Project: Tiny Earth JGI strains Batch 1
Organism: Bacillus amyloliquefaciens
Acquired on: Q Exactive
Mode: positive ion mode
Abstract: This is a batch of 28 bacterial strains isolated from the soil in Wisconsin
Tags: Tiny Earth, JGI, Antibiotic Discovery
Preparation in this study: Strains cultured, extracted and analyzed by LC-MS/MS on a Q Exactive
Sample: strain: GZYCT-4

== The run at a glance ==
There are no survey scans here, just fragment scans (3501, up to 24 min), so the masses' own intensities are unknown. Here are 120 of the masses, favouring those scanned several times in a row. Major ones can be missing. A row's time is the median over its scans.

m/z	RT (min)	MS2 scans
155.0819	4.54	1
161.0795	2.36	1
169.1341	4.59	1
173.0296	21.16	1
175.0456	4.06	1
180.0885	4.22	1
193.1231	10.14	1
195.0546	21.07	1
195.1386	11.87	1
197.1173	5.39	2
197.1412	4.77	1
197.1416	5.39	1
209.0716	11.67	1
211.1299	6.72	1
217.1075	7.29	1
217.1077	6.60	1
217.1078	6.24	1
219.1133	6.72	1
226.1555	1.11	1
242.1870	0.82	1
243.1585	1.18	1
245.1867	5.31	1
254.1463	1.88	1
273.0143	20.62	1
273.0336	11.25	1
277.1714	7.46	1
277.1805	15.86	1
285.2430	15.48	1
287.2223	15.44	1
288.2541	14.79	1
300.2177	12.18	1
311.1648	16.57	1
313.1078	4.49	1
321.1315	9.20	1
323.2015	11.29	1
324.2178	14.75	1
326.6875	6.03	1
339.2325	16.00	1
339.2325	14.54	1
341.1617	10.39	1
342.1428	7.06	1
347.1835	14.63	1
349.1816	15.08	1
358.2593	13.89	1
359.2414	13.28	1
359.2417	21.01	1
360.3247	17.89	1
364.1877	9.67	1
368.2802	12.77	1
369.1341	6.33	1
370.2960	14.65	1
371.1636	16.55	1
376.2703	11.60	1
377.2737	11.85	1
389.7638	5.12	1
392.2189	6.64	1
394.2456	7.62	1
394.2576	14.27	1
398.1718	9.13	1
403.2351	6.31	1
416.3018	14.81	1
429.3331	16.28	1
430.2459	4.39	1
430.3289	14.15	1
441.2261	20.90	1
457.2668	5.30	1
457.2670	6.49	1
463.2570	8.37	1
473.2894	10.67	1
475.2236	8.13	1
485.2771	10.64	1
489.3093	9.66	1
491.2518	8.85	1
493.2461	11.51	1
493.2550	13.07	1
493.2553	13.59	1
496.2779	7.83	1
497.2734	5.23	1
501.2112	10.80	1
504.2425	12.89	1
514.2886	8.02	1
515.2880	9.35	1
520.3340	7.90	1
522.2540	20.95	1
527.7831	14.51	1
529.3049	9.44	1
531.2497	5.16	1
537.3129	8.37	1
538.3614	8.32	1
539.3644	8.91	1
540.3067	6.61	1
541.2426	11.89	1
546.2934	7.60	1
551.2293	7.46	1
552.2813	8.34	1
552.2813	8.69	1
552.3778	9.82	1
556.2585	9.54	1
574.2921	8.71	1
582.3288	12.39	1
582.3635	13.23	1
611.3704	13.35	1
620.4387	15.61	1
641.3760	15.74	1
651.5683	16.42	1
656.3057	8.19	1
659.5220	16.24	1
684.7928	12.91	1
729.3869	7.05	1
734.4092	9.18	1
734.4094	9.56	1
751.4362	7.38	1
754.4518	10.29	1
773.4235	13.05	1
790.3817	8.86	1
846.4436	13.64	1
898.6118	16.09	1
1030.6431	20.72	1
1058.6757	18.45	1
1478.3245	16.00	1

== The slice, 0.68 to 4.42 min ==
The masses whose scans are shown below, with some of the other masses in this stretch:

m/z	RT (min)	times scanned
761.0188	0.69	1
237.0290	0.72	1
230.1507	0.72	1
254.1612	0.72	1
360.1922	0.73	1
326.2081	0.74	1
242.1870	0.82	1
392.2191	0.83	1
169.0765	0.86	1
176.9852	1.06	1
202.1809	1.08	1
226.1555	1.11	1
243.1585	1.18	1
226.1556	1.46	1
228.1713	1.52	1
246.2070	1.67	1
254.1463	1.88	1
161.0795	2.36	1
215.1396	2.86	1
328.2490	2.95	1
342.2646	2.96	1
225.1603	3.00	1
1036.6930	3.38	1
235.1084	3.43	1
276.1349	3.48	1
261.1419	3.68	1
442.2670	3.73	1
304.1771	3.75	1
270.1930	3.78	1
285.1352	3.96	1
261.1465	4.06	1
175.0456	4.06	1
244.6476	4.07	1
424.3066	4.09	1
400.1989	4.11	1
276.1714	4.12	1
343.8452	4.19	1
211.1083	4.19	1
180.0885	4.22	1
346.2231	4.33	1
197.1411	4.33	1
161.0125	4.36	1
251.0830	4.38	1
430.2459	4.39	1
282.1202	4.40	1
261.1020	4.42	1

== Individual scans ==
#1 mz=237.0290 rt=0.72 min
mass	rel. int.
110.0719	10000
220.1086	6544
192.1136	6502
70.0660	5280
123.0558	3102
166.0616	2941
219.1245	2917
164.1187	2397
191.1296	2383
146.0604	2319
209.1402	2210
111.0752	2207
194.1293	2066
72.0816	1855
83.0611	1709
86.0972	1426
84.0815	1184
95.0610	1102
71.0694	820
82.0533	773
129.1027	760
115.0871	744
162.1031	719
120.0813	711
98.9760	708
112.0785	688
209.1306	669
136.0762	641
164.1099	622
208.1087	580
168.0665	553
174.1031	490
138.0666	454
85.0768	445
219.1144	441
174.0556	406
Reads as calcium adduct ion (CaC7H12NO4Na+). This scan alone may not settle the call.

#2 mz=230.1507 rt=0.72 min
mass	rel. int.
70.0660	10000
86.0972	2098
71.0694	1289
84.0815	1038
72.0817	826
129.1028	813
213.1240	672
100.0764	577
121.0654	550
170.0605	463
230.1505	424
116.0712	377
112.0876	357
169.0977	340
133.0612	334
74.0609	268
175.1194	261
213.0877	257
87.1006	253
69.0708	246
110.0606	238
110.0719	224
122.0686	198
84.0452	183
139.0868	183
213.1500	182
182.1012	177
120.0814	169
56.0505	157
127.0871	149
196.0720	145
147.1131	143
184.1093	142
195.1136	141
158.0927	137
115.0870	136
C10H20N3O3+; most likely C10H19N3O3 as [M+H]+. No structure assigned. This scan alone may not settle the call.
Chance of each structure for C10H19N3O3 [M+H]+:
- CC(O)C1NC(=O)C(CCCCN)NC1=O (in silico), p=10%
- none of these, p=90%
Peak formulas, by exact mass:
- 70.0660 C4H8N+ loss of C6H12N2O3
- 72.0817 C4H10N+ loss of C6H10N2O3
- 84.0815 C5H10N+ loss of C5H10N2O3
- 86.0972 C5H12N+ loss of C5H8N2O3
- 100.0764 C5H10NO+ loss of C5H10N2O2
- 121.0654 C8H9O+
- 129.1028 C6H13N2O+ loss of C4H7NO2
- 213.1240 C10H17N2O3+ loss of NH3
- 230.1505 C10H20N3O3+ (precursor)

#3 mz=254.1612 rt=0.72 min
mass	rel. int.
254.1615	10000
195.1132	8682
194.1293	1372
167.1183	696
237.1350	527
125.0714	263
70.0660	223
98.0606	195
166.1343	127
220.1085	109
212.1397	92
Tentatively Verpacamide A, NC(N)=NCCCC1NC(=O)C2CCCN2C1=O or a related isomer (C11H19N5O2, [M+H]+). Class: Carboxylic acids and derivatives.
Peak formulas, by exact mass:
- 167.1183 C9H15N2O+ loss of C2H5N3O
- 194.1293 C10H16N3O+ loss of CH4N2O
- 195.1132 C10H15N2O2+ loss of CH5N3
- 237.1350 C11H17N4O2+ loss of NH3
- 254.1615 C11H20N5O2+ (precursor)

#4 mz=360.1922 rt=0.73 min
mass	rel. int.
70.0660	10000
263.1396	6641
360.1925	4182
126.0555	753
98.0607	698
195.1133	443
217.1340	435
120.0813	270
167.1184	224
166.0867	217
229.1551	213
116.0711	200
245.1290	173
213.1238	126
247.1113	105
Tentatively Pro-Pro-Phe, O=C(O)C(Cc1ccccc1)NC(=O)C1CCCN1C(=O)C1CCCN1 or a related isomer (C19H25N3O4, [M+H]+). Class: Polypeptides.
Chance of each structure for C19H25N3O4 [M+H]+:
- Pro-Pro-Phe, O=C(O)C(Cc1ccccc1)NC(=O)C1CCCN1C(=O)C1CCCN1, p=35%
- Pro-Phe-Pro, O=C(NC(Cc1ccccc1)C(=O)N1CCCC1C(=O)O)C1CCCN1, p=4%
- none of these, p=61%
Peak formulas, by exact mass:
- 70.0660 C4H8N+
- 98.0607 C5H8NO+
- 126.0555 C6H8NO2+
- 195.1133 C10H15N2O2+ loss of C9H11NO2
- 217.1340 C13H17N2O+ loss of C6H9NO3
- 263.1396 C14H19N2O3+ loss of C5H7NO
- 360.1925 C19H26N3O4+ (precursor)

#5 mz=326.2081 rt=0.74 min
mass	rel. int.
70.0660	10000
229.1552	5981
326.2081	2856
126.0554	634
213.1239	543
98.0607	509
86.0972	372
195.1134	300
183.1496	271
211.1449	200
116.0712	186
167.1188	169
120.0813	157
Tentatively Pro-Pro-Ile, CCC(C)C(NC(=O)C1CCCN1C(=O)C1CCCN1)C(=O)O or a related isomer (C16H27N3O4, [M+H]+). Class: Polypeptides.
Chance of each structure for C16H27N3O4 [M+H]+:
- Pro-Pro-Ile, CCC(C)C(NC(=O)C1CCCN1C(=O)C1CCCN1)C(=O)O, p=5%
- Pro-Pro-Leu, CC(C)CC(NC(=O)C1CCCN1C(=O)C1CCCN1)C(=O)O, p=5%
- none of these, p=90%
Peak formulas, by exact mass:
- 70.0660 C4H8N+
- 98.0607 C5H8NO+
- 126.0554 C6H8NO2+
- 213.1239 C10H17N2O3+ loss of C6H11NO
- 229.1552 C11H21N2O3+ loss of C5H7NO
- 326.2081 C16H28N3O4+ (precursor)

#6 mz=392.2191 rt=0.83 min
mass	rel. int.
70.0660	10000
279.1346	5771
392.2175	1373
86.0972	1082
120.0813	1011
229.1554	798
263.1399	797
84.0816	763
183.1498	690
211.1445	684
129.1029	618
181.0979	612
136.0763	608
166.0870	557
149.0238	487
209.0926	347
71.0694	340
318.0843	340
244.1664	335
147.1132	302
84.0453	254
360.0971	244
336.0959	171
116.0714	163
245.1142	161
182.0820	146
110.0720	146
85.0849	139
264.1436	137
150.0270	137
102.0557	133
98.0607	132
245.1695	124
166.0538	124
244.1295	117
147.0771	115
Tentatively Ile-Pro-Tyr, CCC(C)C(N)C(=O)N1CCCC1C(=O)NC(Cc1ccc(O)cc1)C(=O)O or a related isomer (C20H29N3O5, [M+H]+). Class: Carboxylic acids and derivatives.
Chance of each structure for C20H29N3O5 [M+H]+:
- Ile-Pro-Tyr, CCC(C)C(N)C(=O)N1CCCC1C(=O)NC(Cc1ccc(O)cc1)C(=O)O, p=29%
- Leu-Pro-Tyr, CC(C)CC(N)C(=O)N1CCCC1C(=O)NC(Cc1ccc(O)cc1)C(=O)O, p=15%
- none of these, p=56%
Peak formulas, by exact mass:
- 70.0660 C4H8N+
- 84.0816 C5H10N+
- 86.0972 C5H12N+
- 120.0813 C8H10N+
- 129.1029 C6H13N2O+
- 136.0763 C8H10NO+
- 149.0238 C8H5O3+
- 166.0870 C9H12NO2+
- 181.0979 C9H13N2O2+
- 183.1498 C10H19N2O+
- 211.1445 C11H19N2O2+ loss of C9H11NO3
- 229.1554 C11H21N2O3+ loss of C9H9NO2
- 263.1399 C14H19N2O3+ loss of C6H11NO2
- 279.1346 C14H19N2O4+ loss of C6H11NO
- 392.2175 C20H30N3O5+ (precursor)

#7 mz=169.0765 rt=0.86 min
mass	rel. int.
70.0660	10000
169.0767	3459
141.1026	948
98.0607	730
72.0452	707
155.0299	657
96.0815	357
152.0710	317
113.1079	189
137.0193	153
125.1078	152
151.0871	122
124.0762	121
Ion formula C11H9N2+; adduct and structure open.

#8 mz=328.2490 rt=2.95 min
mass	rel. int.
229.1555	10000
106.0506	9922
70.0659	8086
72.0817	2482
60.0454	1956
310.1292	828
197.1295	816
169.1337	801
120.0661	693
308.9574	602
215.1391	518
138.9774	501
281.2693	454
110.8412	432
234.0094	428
Best ion formula, uncertain: C18H34NO4+. This spectrum alone may not be enough to confirm it.
Peak formulas, by exact mass:
- 60.0454 C2H6NO+
- 70.0659 C4H8N+
- 72.0817 C4H10N+
- 106.0506 C3H8NO3+
- 120.0661 C4H10NO3+

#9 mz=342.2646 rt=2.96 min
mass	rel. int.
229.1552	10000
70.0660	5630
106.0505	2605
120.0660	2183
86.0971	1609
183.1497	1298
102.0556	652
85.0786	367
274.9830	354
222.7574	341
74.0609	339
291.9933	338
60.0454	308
Ion formula C19H36NO4+; adduct and structure open. Class: Carboxylic acids and derivatives.
Peak formulas, by exact mass:
- 70.0660 C4H8N+
- 86.0971 C5H12N+
- 102.0556 C4H8NO2+
- 106.0505 C3H8NO3+
- 120.0660 C4H10NO3+

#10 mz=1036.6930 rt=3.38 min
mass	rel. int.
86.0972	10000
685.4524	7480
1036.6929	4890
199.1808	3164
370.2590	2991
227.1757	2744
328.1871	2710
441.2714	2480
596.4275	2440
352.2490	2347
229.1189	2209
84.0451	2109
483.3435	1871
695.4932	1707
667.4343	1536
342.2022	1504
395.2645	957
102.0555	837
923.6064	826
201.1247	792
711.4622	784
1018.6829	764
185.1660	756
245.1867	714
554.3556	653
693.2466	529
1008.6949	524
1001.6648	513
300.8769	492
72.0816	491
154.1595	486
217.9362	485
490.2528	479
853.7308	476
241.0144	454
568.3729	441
Tentatively CCC(C)CCCCCCCC1CC(=O)NC(CCC(=O)OC)C(=O)NC(CC(C)C)C(=O)NC(CC(C)C)C(=O)NC(C(C)C)C(=O)NC(CC(=O)O)C(=O)NC(CC(C)C)C(=O)NC(CC(C)C)C(=O)O1 or a related isomer (C53H93N7O13, [M+H]+). Class: Peptidomimetics.
Peak formulas, by exact mass:
- 72.0816 C4H10N+
- 84.0451 C4H6NO+
- 86.0972 C5H12N+
- 102.0555 C4H8NO2+
- 154.1595 C10H20N+
- 185.1660 C10H21N2O+
- 199.1808 C11H23N2O+
- 201.1247 C9H17N2O3+
- 227.1757 C12H23N2O2+
- 229.1189 C10H17N2O4+
- 245.1867 C12H25N2O3+
- 328.1871 C15H26N3O5+
- 342.2022 C14H26N6O4+•
- 352.2490 C20H34NO4+
- 370.2590 C18H34N4O4+•
- 667.4343 C39H59N2O7+
- 695.4932 C32H67N6O10+
- 711.4622 C41H63N2O8+
- 1018.6829 C53H92N7O12+ loss of H2O
- 1036.6929 C53H94N7O13+ (precursor)

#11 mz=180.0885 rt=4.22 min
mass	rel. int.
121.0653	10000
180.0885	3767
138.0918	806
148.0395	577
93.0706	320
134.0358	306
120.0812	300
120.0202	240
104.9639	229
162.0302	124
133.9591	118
Best ion formula, uncertain: C7H10N5O+. This spectrum alone may not be enough to confirm it. Some main peaks are unassigned, so the spectrum may be mixed.

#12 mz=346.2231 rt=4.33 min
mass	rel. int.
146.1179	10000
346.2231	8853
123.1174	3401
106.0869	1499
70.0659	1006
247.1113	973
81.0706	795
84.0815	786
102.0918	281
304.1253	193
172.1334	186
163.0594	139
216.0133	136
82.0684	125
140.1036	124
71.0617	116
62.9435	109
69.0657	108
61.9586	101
C17H32NO6+; most likely C17H31NO6 as [M+H]+. No structure assigned.
Peak formulas, by exact mass:
- 70.0659 C4H8N+
- 81.0706 C6H9+
- 84.0815 C5H10N+
- 106.0869 C4H12NO2+
- 123.1174 C9H15+
- 146.1179 C7H16NO2+
- 346.2231 C17H32NO6+ (precursor)

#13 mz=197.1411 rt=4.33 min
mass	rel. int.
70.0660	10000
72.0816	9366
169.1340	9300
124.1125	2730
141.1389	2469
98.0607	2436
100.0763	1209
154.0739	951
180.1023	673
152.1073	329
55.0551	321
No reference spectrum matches. No formula scored well. Low-mass fragments fit 169.1340 C9H17N2O+, 141.1389 C8H17N2+, 124.1125 C8H14N+, 100.0763 C5H10NO+, 98.0607 C5H8NO+.

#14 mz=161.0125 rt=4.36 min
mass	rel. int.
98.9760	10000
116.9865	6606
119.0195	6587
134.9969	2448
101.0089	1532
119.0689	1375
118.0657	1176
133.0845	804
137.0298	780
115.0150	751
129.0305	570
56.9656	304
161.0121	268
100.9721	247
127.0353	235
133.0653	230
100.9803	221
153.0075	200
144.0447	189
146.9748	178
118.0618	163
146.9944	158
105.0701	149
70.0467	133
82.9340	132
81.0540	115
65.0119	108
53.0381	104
Reads as magnesium adduct ion (MgC4H9O3S+).

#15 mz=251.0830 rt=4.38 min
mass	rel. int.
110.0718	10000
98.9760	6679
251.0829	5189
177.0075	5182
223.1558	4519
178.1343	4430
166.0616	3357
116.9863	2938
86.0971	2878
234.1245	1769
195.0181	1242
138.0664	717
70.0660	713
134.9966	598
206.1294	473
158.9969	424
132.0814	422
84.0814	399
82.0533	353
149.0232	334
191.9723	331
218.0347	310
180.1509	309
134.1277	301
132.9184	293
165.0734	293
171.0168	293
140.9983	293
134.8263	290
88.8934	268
Ion formula C10H16N2NaO2S+; adduct and structure open. Another ion of the same compound would help confirm this.

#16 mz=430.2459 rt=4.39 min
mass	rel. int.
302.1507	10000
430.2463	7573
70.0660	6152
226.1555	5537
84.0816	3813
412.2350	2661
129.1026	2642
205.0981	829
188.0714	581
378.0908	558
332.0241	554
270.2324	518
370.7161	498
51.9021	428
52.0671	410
[M+H]+ of C22H31N5O4; probably NCCCCC(N)C(=O)N1CCCC1C(=O)NC(Cc1c[nH]c2ccccc12)C(=O)O or a near isomer. Class: Carboxylic acids and derivatives.
Peak formulas, by exact mass:
- 70.0660 C4H8N+
- 84.0816 C5H10N+
- 129.1026 C6H13N2O+
- 188.0714 C11H10NO2+
- 205.0981 C11H13N2O2+
- 226.1555 C11H20N3O2+
- 302.1507 C16H20N3O3+ loss of C6H12N2O
- 412.2350 C22H30N5O3+ loss of H2O
- 430.2463 C22H32N5O4+ (precursor)

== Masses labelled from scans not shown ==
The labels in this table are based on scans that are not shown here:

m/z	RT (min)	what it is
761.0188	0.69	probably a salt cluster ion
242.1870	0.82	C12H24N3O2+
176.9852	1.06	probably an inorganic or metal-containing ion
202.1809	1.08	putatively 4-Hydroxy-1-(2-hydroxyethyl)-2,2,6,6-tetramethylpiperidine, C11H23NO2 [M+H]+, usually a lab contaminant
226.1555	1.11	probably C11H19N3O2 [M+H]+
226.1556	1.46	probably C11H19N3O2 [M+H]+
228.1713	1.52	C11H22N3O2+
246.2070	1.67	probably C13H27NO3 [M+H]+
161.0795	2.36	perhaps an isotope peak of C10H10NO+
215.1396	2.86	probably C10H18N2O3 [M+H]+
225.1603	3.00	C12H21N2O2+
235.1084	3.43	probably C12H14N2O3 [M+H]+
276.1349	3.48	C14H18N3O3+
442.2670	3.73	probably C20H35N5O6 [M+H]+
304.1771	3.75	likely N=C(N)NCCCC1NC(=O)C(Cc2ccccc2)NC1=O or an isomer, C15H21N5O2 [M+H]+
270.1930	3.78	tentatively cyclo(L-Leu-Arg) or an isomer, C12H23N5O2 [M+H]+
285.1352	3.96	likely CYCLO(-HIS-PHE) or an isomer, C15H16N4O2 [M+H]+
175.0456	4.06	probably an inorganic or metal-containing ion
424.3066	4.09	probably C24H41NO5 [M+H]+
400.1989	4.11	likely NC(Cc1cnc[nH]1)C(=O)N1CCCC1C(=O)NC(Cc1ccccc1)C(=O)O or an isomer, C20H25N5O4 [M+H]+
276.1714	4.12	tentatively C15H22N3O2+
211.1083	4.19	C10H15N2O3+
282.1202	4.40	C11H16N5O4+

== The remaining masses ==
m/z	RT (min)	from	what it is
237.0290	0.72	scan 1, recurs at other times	probably a calcium adduct ion (perhaps background, or a peak's tail)
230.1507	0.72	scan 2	probably C10H19N3O3 [M+H]+
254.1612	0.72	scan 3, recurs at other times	tentatively Verpacamide A or an isomer, C11H19N5O2 [M+H]+ (perhaps background, or a peak's tail)
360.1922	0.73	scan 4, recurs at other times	tentatively Pro-Pro-Phe or an isomer, C19H25N3O4 [M+H]+ (perhaps background, or a peak's tail)
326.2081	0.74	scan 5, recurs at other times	tentatively Pro-Pro-Ile or an isomer, C16H27N3O4 [M+H]+ (perhaps background, or a peak's tail)
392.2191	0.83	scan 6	tentatively Ile-Pro-Tyr or an isomer, C20H29N3O5 [M+H]+
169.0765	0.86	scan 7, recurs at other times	probably C11H9N2+ (perhaps background, or a peak's tail)
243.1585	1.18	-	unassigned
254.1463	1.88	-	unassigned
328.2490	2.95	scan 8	tentatively C18H34NO4+
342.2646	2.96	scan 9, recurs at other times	C19H36NO4+ (perhaps background, or a peak's tail)
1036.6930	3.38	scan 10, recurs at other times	tentatively CCC(C)CCCCCCCC1CC(=O)NC(CCC(=O)OC)C(=O)NC(CC(C)C)C(=O)NC(CC(C)C)C(=O)NC(C(C)C)C(=O)NC(CC(=O)O)C(=O)NC(CC(C)C)C(=O)NC(CC(C)C)C(=O)O1 or an isomer, C53H93N7O13 [M+H]+ (perhaps background, or a peak's tail)
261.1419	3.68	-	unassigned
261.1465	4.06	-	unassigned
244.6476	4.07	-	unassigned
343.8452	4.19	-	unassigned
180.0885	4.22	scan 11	tentatively C7H10N5O+ (the spectrum may be mixed)
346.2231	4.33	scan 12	probably C17H31NO6 [M+H]+
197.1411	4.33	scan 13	unassigned
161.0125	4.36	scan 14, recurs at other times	probably a magnesium adduct ion (perhaps background, or a peak's tail)
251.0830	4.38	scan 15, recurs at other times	probably C10H16N2NaO2S+ (perhaps background, or a peak's tail)
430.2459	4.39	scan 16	likely NCCCCC(N)C(=O)N1CCCC1C(=O)NC(Cc1c[nH]c2ccccc12)C(=O)O or an isomer, C22H31N5O4 [M+H]+
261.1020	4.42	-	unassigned